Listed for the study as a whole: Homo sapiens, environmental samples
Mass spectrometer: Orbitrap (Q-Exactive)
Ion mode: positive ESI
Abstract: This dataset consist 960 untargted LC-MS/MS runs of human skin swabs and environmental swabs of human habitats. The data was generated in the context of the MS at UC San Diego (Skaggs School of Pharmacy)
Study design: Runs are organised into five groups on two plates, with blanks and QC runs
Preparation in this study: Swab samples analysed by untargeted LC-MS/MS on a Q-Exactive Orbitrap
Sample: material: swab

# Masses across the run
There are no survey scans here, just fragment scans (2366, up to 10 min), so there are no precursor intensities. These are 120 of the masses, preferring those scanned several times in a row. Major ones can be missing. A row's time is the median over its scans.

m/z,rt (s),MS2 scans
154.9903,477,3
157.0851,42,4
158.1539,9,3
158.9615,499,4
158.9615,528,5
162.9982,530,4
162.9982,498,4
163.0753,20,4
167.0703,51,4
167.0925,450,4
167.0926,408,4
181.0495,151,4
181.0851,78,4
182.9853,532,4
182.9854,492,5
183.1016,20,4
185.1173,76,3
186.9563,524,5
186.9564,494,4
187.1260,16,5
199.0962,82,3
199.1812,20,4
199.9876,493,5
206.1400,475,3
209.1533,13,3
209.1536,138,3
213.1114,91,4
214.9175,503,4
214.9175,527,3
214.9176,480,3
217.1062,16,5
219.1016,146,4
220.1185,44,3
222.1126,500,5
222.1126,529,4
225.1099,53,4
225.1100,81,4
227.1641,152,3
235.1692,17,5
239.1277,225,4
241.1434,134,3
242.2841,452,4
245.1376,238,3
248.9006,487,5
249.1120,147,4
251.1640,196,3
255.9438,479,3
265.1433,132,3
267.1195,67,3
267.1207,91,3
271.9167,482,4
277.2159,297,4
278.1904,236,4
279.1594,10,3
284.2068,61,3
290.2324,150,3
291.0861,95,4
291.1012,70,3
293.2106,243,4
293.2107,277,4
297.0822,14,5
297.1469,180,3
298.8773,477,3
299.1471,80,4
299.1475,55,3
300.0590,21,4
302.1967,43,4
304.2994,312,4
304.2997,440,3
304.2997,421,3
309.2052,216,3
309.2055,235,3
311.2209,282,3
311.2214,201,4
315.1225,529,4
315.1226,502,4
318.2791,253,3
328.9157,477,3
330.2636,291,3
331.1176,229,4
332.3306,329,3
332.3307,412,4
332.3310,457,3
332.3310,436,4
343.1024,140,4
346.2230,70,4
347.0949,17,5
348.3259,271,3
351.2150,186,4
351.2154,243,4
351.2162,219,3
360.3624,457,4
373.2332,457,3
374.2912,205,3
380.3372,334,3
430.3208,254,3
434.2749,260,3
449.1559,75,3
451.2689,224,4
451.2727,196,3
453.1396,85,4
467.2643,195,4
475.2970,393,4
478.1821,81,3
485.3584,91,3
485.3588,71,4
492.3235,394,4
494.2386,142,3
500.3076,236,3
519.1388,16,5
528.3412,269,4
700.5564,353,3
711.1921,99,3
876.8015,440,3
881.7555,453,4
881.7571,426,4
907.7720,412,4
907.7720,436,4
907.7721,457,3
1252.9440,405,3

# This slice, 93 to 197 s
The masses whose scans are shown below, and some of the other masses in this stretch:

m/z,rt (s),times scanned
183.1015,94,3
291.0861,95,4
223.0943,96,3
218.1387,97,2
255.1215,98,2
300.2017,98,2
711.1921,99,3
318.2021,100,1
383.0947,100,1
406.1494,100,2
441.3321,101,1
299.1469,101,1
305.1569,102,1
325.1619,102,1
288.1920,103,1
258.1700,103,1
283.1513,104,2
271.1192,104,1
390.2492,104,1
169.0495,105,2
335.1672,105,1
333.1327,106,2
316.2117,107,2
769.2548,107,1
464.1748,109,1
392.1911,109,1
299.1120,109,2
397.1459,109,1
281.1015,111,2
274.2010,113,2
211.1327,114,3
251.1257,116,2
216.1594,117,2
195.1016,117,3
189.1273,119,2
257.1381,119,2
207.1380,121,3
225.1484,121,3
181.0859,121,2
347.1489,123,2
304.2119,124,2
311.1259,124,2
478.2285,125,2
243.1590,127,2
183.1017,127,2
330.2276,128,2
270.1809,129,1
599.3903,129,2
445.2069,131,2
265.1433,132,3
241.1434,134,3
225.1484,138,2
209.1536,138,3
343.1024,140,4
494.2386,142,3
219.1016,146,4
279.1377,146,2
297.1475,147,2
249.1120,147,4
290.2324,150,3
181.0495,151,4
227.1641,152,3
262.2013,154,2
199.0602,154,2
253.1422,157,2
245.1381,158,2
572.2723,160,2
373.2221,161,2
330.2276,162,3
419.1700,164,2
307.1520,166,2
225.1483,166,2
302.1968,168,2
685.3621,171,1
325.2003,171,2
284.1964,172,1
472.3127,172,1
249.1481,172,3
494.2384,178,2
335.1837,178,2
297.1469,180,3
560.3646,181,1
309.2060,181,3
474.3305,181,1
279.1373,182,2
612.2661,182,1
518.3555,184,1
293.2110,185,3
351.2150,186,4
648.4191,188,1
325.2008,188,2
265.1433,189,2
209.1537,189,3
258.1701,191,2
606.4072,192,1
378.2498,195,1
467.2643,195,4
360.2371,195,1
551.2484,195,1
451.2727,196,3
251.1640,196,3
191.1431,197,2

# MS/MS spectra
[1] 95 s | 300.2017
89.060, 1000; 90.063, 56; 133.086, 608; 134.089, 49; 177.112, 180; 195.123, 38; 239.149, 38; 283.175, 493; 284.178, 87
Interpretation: Best structure, with high confidence: Hexaethylene glycol, OCCOCCOCCOCCOCCOCCO (C12H26O7, [M+NH4]+). Estimated probability 0.94. Class: Organooxygen compounds.
Annotated peaks: 89.060 C4H9O2+ (piece *CCOCCO); 133.086 C6H13O3+ (piece *CCOCCOCCO); 283.175 C12H27O7+ loss of NH3
Candidates for C12H26O7 [M+NH4]+, with the chance of each: 0.94 Hexaethylene glycol, OCCOCCOCCOCCOCCOCCO; 0.06 other

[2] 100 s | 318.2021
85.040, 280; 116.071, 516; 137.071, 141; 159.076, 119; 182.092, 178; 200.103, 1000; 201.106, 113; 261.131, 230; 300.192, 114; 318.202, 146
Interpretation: Tentative composition C14H28N3O5+. Estimated probability 0.61.
Annotated peaks: 85.040 C3H5N2O+; 116.071 C5H10NO2+; 137.071 C7H9N2O+; 159.076 C6H11N2O3+ loss of C8H17NO2; 200.103 C8H14N3O3+ loss of C6H14O2; 300.192 C14H26N3O4+ loss of H2O; 318.202 C14H28N3O5+ precursor

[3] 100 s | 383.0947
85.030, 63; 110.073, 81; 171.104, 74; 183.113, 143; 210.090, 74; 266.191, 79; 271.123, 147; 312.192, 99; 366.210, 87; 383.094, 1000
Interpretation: No confident formula. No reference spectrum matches.

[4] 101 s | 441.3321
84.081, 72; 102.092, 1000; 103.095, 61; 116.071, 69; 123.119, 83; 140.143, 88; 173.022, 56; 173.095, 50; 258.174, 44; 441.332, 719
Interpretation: Small ions: 140.143 C9H18N+, 116.071 C5H10NO2+, 102.092 C5H12NO+, 84.081 C5H10N+. No confident formula. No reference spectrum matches.

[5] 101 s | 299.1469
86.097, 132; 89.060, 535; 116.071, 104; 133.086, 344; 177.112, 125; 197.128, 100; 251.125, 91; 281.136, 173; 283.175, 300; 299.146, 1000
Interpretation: Precursor loses H2O to 281.136. Small ions: 116.071 C5H10NO2+, 89.060 C4H9O2+, 86.097 C5H12N+. Often a marker: 89.060 (polyethylene glycol unit), 86.097 (leucine or isoleucine immonium); isomers are possible. No confident formula. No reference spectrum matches.

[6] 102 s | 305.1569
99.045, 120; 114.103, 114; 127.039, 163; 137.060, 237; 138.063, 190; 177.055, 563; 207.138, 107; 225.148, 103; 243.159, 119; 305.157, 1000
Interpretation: Elutes with scan 1, and together they fit one molecule, C12H26O7, as [M+NH4]+ there and [M+Na]+ here. The ion is then C12H26NaO7+.

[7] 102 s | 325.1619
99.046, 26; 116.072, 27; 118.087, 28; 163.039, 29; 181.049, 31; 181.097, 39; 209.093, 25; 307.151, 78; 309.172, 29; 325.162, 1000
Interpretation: Precursor loses H2O to 307.151. Small ions: 118.087 C5H12NO2+. No confident formula. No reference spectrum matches.

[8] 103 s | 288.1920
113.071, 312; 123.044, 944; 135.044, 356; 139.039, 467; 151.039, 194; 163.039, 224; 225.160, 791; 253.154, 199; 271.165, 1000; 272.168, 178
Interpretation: Ion C13H26N3O4+, likely [M+H]+ of C13H25N3O4; structure open. Estimated probability 0.87. Class: Carboxylic acids and derivatives.
Annotated peaks: 113.071 C5H9N2O+ loss of C8H17NO3; 123.044 C7H7O2+; 135.044 C8H7O2+; 139.039 C7H7O3+; 151.039 C8H7O3+; 225.160 C12H21N2O2+ loss of CH5NO2; 253.154 C13H21N2O3+ loss of H2O + NH3; 271.165 C13H23N2O4+ loss of NH3
Candidates for C13H25N3O4 [M+H]+, with the chance of each: 0.10 Citrulline-C7:0, CCCCCCC(=O)NC(CCCNC(N)=O)C(=O)O (in silico); 0.90 other

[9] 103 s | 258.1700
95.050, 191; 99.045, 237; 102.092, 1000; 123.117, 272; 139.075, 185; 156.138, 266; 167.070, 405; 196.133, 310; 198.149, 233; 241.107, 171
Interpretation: Tentative composition C13H24NO4+. Estimated probability 0.82.
Annotated peaks: 95.050 C6H7O+ loss of C7H17NO3; 99.045 C5H7O2+ loss of C8H17NO2; 123.117 C9H15+ loss of C4H9NO4; 139.075 C8H11O2+ loss of C5H13NO2; 156.138 C9H18NO+ loss of C4H6O3; 196.133 C11H18NO2+ loss of C2H6O2; 198.149 C11H20NO2+ loss of C2H4O2

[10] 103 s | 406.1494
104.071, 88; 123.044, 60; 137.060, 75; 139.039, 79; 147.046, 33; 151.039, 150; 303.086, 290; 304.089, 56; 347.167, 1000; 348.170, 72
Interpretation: Tentative composition C20H24NO8+. Some main peaks are unassigned, so the spectrum may be mixed.

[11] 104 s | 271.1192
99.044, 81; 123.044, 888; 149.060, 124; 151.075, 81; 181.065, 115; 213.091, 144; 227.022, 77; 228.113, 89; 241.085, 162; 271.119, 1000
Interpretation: Tentative formulas, best first: C14H15N4O2+ 0.77. If right, neutral C14H14N4O2, [M+H]+. Under C14H15N4O2+: assigned product ions: 228.113 C13H14N3O+, 151.075 C9H11O2+, 149.060 C9H9O2+, 123.044 C7H7O2+, 99.044 C5H7O2+. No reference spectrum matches.

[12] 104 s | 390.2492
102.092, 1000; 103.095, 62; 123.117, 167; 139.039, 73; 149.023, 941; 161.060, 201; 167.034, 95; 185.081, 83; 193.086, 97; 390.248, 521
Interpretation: Ion C19H36NO7+, likely [M+H]+ of C19H35NO7; structure open. Estimated probability 0.78.
Annotated peaks: 102.092 C5H12NO+; 123.117 C9H15+; 139.039 C7H7O3+; 149.023 C8H5O3+; 161.060 C10H9O2+; 167.034 C8H7O4+; 185.081 C9H13O4+; 193.086 C11H13O3+; 390.248 C19H36NO7+ precursor
Candidates for C19H35NO7 [M+H]+, with the chance of each: 0.13 CC1(C)CC(OC(=O)CCC(=O)OCCOCCO)CC(C)(C)N1CCO (in silico); 0.87 other

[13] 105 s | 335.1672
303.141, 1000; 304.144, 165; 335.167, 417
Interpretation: Precursor loses CH4O to 303.141. Tentative formulas, best first: C19H27O3S+ 0.21. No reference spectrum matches.

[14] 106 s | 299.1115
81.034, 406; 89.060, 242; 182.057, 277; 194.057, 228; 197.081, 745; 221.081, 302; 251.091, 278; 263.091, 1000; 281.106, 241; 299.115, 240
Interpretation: Tentative composition C14H19O7+. This scan alone may not settle the call. Estimated probability 0.56.
Annotated peaks: 81.034 C5H5O+; 89.060 C4H9O2+; 182.057 C9H10O4+•; 194.057 C10H10O4+•; 197.081 C10H13O4+ loss of C4H6O3; 221.081 C12H13O4+ loss of C2H6O3; 251.091 C13H15O5+ loss of CH4O2; 263.091 C14H15O5+ loss of 2 H2O; 299.115 C14H19O7+ precursor

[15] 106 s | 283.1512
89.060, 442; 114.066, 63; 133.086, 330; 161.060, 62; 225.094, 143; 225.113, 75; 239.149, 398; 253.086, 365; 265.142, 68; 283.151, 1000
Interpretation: Tentative composition C13H24NaO5+.

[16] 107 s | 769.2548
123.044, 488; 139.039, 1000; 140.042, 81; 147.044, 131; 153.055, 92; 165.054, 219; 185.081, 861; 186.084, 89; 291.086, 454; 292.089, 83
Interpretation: Tentative composition C35H45O19+. Estimated probability 0.67.
Annotated peaks: 123.044 C7H7O2+; 139.039 C7H7O3+; 147.044 C9H7O2+; 153.055 C8H9O3+; 165.054 C9H9O3+; 185.081 C9H13O4+; 291.086 C15H15O6+

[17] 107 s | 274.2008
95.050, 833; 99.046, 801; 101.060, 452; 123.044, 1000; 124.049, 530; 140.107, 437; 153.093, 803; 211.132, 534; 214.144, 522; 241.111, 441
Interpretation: Tentative composition C14H28NO4+. This scan alone may not settle the call.

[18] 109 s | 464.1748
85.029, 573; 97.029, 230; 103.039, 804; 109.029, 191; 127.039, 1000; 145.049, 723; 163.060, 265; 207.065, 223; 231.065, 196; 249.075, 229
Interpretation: Tentatively COc1cc(OC2OC(COC(=O)CC(C)(O)CC(=O)O)C(O)C(O)C2O)ccc1O or a related isomer (C19H26O12, [M+NH4]+). Estimated probability 0.51.
Annotated peaks: 85.029 C4H5O2+; 97.029 C5H5O2+; 103.039 C4H7O3+; 109.029 C6H5O2+; 127.039 C6H7O3+; 145.049 C6H9O4+; 163.060 C6H11O5+; 207.065 C11H11O4+; 231.065 C13H11O4+; 249.075 C13H13O5+
Candidates for C19H26O12 [M+NH4]+, with the chance of each: 0.28 COc1cc(OC2OC(COC(=O)CC(C)(O)CC(=O)O)C(O)C(O)C2O)ccc1O; 0.72 other

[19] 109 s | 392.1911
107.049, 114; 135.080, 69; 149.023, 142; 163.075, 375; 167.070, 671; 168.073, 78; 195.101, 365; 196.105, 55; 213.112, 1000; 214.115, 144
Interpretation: Tentatively Dihydrosyringin, COc1cc(CCCO)cc(OC)c1OC1OC(CO)C(O)C(O)C1O or a related isomer (C17H26O9, [M+NH4]+). Estimated probability 0.62. Class: Organooxygen compounds.
Annotated peaks: 107.049 C7H7O+; 135.080 C9H11O+; 149.023 C8H5O3+; 163.075 C10H11O2+; 167.070 C9H11O3+; 195.101 C11H15O3+ loss of C6H15NO6; 213.112 C11H17O4+ loss of C6H13NO5

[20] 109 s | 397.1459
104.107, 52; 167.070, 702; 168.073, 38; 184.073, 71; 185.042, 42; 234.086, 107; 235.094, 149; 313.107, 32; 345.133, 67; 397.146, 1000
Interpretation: Comes out with scan 19, and the two masses fit one molecule, C17H26O9, as [M+NH4]+ there and [M+Na]+ here. Tentatively Dihydrosyringin, COc1cc(CCCO)cc(OC)c1OC1OC(CO)C(O)C(O)C1O or a related isomer (C17H26O9, [M+Na]+). Estimated probability 0.51.
Annotated peaks: 167.070 C9H11O3+; 185.042 C6H10NaO5+; 234.086 C11H15NaO4+•; 235.094 C11H16NaO4+ loss of C6H10O5; 397.146 C17H26NaO9+ precursor
Candidates for C17H26O9 [M+Na]+, with the chance of each: 0.41 Dihydrosyringin, COc1cc(CCCO)cc(OC)c1OC1OC(CO)C(O)C(O)C1O; 0.59 other

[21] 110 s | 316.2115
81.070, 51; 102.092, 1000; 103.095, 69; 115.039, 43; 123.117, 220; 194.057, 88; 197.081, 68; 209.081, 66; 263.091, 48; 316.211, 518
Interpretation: Ion C16H30NO5+, likely [M+H]+ of C16H29NO5; structure open. Estimated probability 0.82.
Annotated peaks: 81.070 C6H9+; 102.092 C5H12NO+; 115.039 C5H7O3+; 123.117 C9H15+ loss of C7H15NO5; 316.211 C16H30NO5+ precursor
Candidates for C16H29NO5 [M+H]+, with the chance of each: 0.13 COC(=O)CCC(=O)OCCN1C(C)(C)CC(O)CC1(C)C; 0.87 other

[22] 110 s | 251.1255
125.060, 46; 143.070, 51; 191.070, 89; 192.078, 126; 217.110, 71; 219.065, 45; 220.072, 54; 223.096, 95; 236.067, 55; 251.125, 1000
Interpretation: Ion C12H20NaO4+, likely [M+Na]+ of C12H20O4; structure open.

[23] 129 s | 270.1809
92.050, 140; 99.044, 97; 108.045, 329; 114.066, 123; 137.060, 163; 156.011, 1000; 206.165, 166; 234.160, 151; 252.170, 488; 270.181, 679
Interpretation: Precursor loses H2O to 252.170, 2 H2O to 234.160, CH2O2 + H2O to 206.165. Small ions: 108.045 C6H6NO+, 99.044 C5H7O2+, 92.050 C6H6N+. No confident formula. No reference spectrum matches.

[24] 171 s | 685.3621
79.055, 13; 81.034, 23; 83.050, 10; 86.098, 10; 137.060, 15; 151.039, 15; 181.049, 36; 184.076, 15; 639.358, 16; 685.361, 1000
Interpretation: Precursor loses CH2O2 to 639.358. Small ions: 81.034 C5H5O+. No confident formula. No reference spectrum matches.

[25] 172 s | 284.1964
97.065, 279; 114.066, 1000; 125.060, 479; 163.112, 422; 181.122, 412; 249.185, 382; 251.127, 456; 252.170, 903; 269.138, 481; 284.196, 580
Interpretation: Precursor loses CH4O to 252.170. Small ions: 97.065 C6H9O+. No confident formula. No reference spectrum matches.

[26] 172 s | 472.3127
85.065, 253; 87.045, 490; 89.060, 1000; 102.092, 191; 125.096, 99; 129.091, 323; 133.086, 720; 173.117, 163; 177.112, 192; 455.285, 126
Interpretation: Ion C21H46NO10+, likely [M+NH4]+ of C21H42O10; structure open. Estimated probability 0.93. Class: Organooxygen compounds.
Annotated peaks: 85.065 C5H9O+; 87.045 C4H7O2+; 89.060 C4H9O2+; 129.091 C7H13O2+; 133.086 C6H13O3+; 173.117 C9H17O3+; 177.112 C8H17O4+; 455.285 C21H43O10+ loss of NH3
Candidates for C21H42O10 [M+NH4]+, with the chance of each: 0.46 C=CCOCCOCCOCCOCCOCCOCCOCCOCCOCCO; 0.54 other

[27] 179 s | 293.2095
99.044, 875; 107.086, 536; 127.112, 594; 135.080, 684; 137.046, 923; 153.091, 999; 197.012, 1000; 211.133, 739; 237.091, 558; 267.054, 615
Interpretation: Ion C18H29O3+, likely [M+H]+ of C18H28O3; structure open. Estimated probability 0.92.
Annotated peaks: 99.044 C5H7O2+ loss of C13H22O; 107.086 C8H11+ loss of C10H18O3; 127.112 C8H15O+ loss of C10H14O2; 135.080 C9H11O+ loss of C9H18O2; 153.091 C9H13O2+ loss of C9H16O; 211.133 C12H19O3+ loss of C6H10

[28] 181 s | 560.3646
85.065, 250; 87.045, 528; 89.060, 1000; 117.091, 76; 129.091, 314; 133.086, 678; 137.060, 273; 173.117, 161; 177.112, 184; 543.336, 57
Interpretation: Ion C25H54NO12+, likely [M+NH4]+ of C25H50O12; structure open. Estimated probability 0.93. Class: Organooxygen compounds.
Annotated peaks: 85.065 C5H9O+; 87.045 C4H7O2+; 89.060 C4H9O2+; 117.091 C6H13O2+; 129.091 C7H13O2+; 133.086 C6H13O3+; 137.060 C8H9O2+; 173.117 C9H17O3+; 177.112 C8H17O4+; 543.336 C25H51O12+ loss of NH3
Candidates for C25H50O12 [M+NH4]+, with the chance of each: 0.44 C=CCOCCOCCOCCOCCOCCOCCOCCOCCOCCOCCOCCO; 0.05 CC(C)(C)OC(=O)CCOCCOCCOCCOCCOCCOCCOCCOCCOCCO; 0.03 C=C(C)OCCOCCOCCOCCOCCOCCOCCOCCOCCOCCOCCO (in silico); 0.48 other

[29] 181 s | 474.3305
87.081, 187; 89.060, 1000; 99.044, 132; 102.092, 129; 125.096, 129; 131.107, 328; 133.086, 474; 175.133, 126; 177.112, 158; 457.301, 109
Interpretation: Ion C21H48NO10+, likely [M+NH4]+ of C21H44O10; structure open. Estimated probability 0.92. Class: Organooxygen compounds.
Annotated peaks: 87.081 C5H11O+; 89.060 C4H9O2+; 99.044 C5H7O2+; 131.107 C7H15O2+; 133.086 C6H13O3+; 175.133 C9H19O3+; 177.112 C8H17O4+; 457.301 C21H45O10+ loss of NH3
Candidates for C21H44O10 [M+NH4]+, with the chance of each: 0.44 CCCOCCOCCOCCOCCOCCOCCOCCOCCOCCO; 0.14 CC(C)OCCOCCOCCOCCOCCOCCOCCOCCOCCO; 0.04 CC(C)C(O)COCCOCCOCCOCCOCCOCCOCCOCCO; 0.38 other

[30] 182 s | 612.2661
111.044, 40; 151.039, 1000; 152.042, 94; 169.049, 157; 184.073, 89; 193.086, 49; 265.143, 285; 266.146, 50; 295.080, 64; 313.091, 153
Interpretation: Ion C29H42NO13+, likely [M+NH4]+ of C29H38O13; structure open. Estimated probability 0.98.
Annotated peaks: 151.039 C8H7O3+; 169.049 C8H9O4+; 193.086 C11H13O3+; 265.143 C15H21O4+; 295.080 C14H15O7+; 313.091 C14H17O8+
Candidates for C29H38O13 [M+NH4]+, with the chance of each: 0.44 COc1cc(C(=O)OCC2OC(OC3CC4(C)COC(C)(C3)C4(O)C=CC(C)=CC(=O)O)C(O)C(O)C2O)ccc1O; 0.56 other

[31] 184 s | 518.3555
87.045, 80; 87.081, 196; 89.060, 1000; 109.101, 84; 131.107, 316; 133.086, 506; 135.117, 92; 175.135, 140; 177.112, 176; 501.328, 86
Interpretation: Ion C23H52NO11+, likely [M+NH4]+ of C23H48O11; structure open. Estimated probability 0.94. Class: Organooxygen compounds.
Annotated peaks: 87.045 C4H7O2+; 87.081 C5H11O+; 89.060 C4H9O2+; 109.101 C8H13+; 131.107 C7H15O2+; 133.086 C6H13O3+; 135.117 C10H15+; 175.135 C12H17N+•; 177.112 C8H17O4+; 501.328 C23H49O11+ loss of NH3
Candidates for C23H48O11 [M+NH4]+, with the chance of each: 0.22 CCCOCCOCCOCCOCCOCCOCCOCCOCCOCCOCCO; 0.18 CC(C)OCCOCCOCCOCCOCCOCCOCCOCCOCCOCCO; 0.60 other

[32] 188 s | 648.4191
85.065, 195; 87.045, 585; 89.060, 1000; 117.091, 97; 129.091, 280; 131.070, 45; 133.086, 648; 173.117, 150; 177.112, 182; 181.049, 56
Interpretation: Ion C29H62NO14+, likely [M+NH4]+ of C29H58O14; structure open. Estimated probability 0.98. Class: Organooxygen compounds.
Annotated peaks: 85.065 C5H9O+; 87.045 C4H7O2+; 89.060 C4H9O2+; 117.091 C6H13O2+; 129.091 C7H13O2+; 131.070 C6H11O3+; 133.086 C6H13O3+; 173.117 C9H17O3+; 177.112 C8H17O4+; 181.049 C9H9O4+
Candidates for C29H58O14 [M+NH4]+, with the chance of each: 0.50 C=CCOCCOCCOCCOCCOCCOCCOCCOCCOCCOCCOCCOCCOCCO; 0.03 C=C(C)OCCOCCOCCOCCOCCOCCOCCOCCOCCOCCOCCOCCOCCO (in silico); 0.47 other

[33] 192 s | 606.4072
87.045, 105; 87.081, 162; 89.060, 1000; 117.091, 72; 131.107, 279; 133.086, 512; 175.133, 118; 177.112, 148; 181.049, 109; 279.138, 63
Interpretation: Ion C27H60NO13+, likely [M+NH4]+ of C27H56O13; structure open. Estimated probability 0.96. Class: Organooxygen compounds.
Annotated peaks: 87.045 C4H7O2+; 87.081 C5H11O+; 89.060 C4H9O2+; 117.091 C6H13O2+; 131.107 C7H15O2+; 133.086 C6H13O3+; 175.133 C9H19O3+; 177.112 C8H17O4+; 181.049 C9H9O4+; 279.138 C19H19O2+
Candidates for C27H56O13 [M+NH4]+, with the chance of each: 0.28 CCCOCCOCCOCCOCCOCCOCCOCCOCCOCCOCCOCCOCCO; 0.24 CC(C)OCCOCCOCCOCCOCCOCCOCCOCCOCCOCCOCCOCCO; 0.48 other

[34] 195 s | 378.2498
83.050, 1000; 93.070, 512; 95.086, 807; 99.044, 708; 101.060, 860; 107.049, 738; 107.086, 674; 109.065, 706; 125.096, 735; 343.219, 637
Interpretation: The ion is C18H36NO7+. Another ion of the same compound would help confirm this. Estimated probability 0.92.
Annotated peaks: 83.050 C5H7O+; 93.070 C7H9+; 95.086 C7H11+; 99.044 C5H7O2+; 101.060 C5H9O2+; 107.049 C7H7O+; 107.086 C8H11+; 109.065 C7H9O+

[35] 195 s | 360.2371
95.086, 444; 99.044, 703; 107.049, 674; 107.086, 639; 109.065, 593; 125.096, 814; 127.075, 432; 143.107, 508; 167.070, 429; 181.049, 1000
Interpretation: The ion is C18H34NO6+. Estimated probability 0.95.
Annotated peaks: 95.086 C7H11+; 99.044 C5H7O2+; 107.049 C7H7O+; 107.086 C8H11+; 109.065 C7H9O+; 127.075 C7H11O2+; 143.107 C8H15O2+; 167.070 C9H11O3+; 181.049 C9H9O4+

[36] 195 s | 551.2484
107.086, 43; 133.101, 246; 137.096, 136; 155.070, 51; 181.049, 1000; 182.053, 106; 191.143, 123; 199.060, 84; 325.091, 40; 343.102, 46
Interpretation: Ion C28H39O11+, likely [M+H]+ of C28H38O11; structure open. Estimated probability 0.95. Class: Tannins.
Annotated peaks: 107.086 C8H11+; 133.101 C10H13+; 137.096 C9H13O+; 155.070 C8H11O3+; 181.049 C9H9O4+; 191.143 C13H19O+; 199.060 C9H11O5+; 325.091 C15H17O8+; 343.102 C15H19O9+
Candidates for C28H38O11 [M+H]+, with the chance of each: 0.22 COc1cc(C(=O)OCC2OC(OC(C)C=CC3C(C)=CC(=O)CC3(C)C)C(O)C(O)C2O)cc(OC)c1O (in silico); 0.78 other

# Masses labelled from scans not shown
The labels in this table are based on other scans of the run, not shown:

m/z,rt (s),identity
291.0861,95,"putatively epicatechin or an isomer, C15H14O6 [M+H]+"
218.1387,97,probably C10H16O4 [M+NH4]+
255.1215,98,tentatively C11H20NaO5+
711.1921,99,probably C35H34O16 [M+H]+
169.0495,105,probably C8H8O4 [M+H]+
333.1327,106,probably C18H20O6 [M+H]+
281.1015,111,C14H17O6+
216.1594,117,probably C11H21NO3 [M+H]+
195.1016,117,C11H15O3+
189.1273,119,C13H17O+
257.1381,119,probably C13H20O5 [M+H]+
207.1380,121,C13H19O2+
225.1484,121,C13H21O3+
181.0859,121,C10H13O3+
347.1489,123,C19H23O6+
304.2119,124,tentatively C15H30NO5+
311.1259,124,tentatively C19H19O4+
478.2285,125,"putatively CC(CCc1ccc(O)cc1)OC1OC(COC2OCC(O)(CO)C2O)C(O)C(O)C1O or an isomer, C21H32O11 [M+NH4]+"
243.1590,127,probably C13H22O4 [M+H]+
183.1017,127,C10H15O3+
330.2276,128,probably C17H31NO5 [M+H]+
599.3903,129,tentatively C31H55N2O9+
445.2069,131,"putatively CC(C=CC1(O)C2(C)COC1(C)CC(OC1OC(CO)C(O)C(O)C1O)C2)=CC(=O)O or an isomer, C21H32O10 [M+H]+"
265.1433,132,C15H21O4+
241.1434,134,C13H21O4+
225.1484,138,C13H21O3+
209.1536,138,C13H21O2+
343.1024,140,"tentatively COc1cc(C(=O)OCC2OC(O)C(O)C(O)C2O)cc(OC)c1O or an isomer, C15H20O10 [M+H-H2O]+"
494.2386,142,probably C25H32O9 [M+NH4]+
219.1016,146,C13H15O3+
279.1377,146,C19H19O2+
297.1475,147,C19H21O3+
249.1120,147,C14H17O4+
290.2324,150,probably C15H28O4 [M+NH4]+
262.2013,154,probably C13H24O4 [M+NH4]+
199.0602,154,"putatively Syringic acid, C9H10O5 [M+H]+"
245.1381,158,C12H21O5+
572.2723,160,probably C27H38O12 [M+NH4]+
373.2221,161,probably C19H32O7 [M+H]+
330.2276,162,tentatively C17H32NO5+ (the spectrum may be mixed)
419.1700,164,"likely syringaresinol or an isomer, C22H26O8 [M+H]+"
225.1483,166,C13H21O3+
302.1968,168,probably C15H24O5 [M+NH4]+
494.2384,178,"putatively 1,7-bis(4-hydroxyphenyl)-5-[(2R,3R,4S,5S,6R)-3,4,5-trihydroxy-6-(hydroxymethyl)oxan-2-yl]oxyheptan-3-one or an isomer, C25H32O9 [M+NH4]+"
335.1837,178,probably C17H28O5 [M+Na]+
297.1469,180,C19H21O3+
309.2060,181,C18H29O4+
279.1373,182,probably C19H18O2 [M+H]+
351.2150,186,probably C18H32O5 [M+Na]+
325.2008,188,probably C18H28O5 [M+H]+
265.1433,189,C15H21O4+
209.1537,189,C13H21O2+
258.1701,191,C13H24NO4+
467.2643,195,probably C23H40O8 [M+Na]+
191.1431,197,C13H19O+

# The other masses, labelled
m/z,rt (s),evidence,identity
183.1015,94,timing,probably [M+H-H2O]+ of the molecule that gives 218.1387 (C10H16O4)
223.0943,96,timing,probably [M+Na]+ of the molecule that gives 218.1387 (C10H16O4)
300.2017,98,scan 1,"Hexaethylene glycol, C12H26O7 [M+NH4]+, usually a lab contaminant"
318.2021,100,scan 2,tentatively C14H28N3O5+
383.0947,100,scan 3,unassigned
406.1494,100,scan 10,tentatively C20H24NO8+ (the spectrum may be mixed)
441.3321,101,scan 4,unassigned
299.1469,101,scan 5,unassigned
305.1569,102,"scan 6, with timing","probably [M+Na]+ of the molecule that gives 300.2017 (Hexaethylene glycol), usually a lab contaminant"
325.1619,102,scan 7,unassigned
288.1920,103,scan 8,probably C13H25N3O4 [M+H]+
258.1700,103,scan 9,tentatively C13H24NO4+
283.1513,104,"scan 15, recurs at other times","tentatively C13H24NaO5+ (perhaps background, or a peak's tail)"
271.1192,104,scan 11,unassigned
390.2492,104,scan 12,probably C19H35NO7 [M+H]+
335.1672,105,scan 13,unassigned
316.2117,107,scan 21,probably C16H29NO5 [M+H]+
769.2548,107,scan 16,tentatively C35H45O19+
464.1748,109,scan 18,"tentatively COc1cc(OC2OC(COC(=O)CC(C)(O)CC(=O)O)C(O)C(O)C2O)ccc1O or an isomer, C19H26O12 [M+NH4]+"
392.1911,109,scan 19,"tentatively Dihydrosyringin or an isomer, C17H26O9 [M+NH4]+"
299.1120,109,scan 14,tentatively C14H19O7+
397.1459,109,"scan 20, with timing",probably [M+Na]+ of the molecule that gives 392.1911 (tentatively Dihydrosyringin or an isomer)
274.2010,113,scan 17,tentatively C14H28NO4+
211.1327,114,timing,probably [M+H-H2O]+ of the molecule that gives 251.1257 (C12H20O4)
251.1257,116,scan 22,probably C12H20O4 [M+Na]+
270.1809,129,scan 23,unassigned
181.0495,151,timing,probably [M+H-H2O]+ of the molecule that gives 199.0602 (putatively Syringic acid)
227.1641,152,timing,probably [M+H-H2O]+ of the molecule that gives 262.2013 (C13H24O4)
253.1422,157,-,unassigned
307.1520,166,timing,probably [M+Na]+ of the molecule that gives 302.1968 (C15H24O5)
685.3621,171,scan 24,unassigned
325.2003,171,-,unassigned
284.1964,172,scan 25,unassigned
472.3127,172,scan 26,"probably C21H42O10 [M+NH4]+, in a PEG-type series, so probably a contaminant"
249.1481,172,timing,probably [M+H-2H2O]+ of the molecule that gives 302.1968 (C15H24O5)
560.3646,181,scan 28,"probably C25H50O12 [M+NH4]+, in a PEG-type series, so probably a contaminant"
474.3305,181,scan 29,probably C21H44O10 [M+NH4]+
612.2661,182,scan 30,probably C29H38O13 [M+NH4]+
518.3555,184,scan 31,probably C23H48O11 [M+NH4]+
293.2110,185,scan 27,probably C18H28O3 [M+H]+
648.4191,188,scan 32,"probably C29H58O14 [M+NH4]+, in a PEG-type series, so probably a contaminant"
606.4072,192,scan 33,probably C27H56O13 [M+NH4]+
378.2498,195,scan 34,probably C18H36NO7+
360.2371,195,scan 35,C18H34NO6+
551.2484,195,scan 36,probably C28H38O11 [M+H]+
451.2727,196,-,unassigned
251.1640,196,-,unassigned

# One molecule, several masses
- At 97 s, 3 masses probably come from one molecule, C10H16O4: 218.1387 [M+NH4]+, 223.0943 [M+Na]+ and 183.1015 [M+H-H2O]+.
- At 98 s, 2 masses probably come from one molecule, Hexaethylene glycol (C12H26O7), usually a lab contaminant: 300.2017 [M+NH4]+ and 305.1569 [M+Na]+.
- At 109 s, 2 masses probably come from one molecule, tentatively Dihydrosyringin or an isomer (C17H26O9): 392.1911 [M+NH4]+ and 397.1459 [M+Na]+.
- At 116 s, 2 masses probably come from one molecule, C12H20O4: 251.1257 [M+Na]+ and 211.1327 [M+H-H2O]+.
- At 154 s, 2 masses probably come from one molecule, C13H24O4: 262.2013 [M+NH4]+ and 227.1641 [M+H-H2O]+.
- At 154 s, 2 masses probably come from one molecule, putatively Syringic acid (C9H10O5): 199.0602 [M+H]+ and 181.0495 [M+H-H2O]+.
- At 168 s, 3 masses probably come from one molecule, C15H24O5: 302.1968 [M+NH4]+, 307.1520 [M+Na]+ and 249.1481 [M+H-2H2O]+.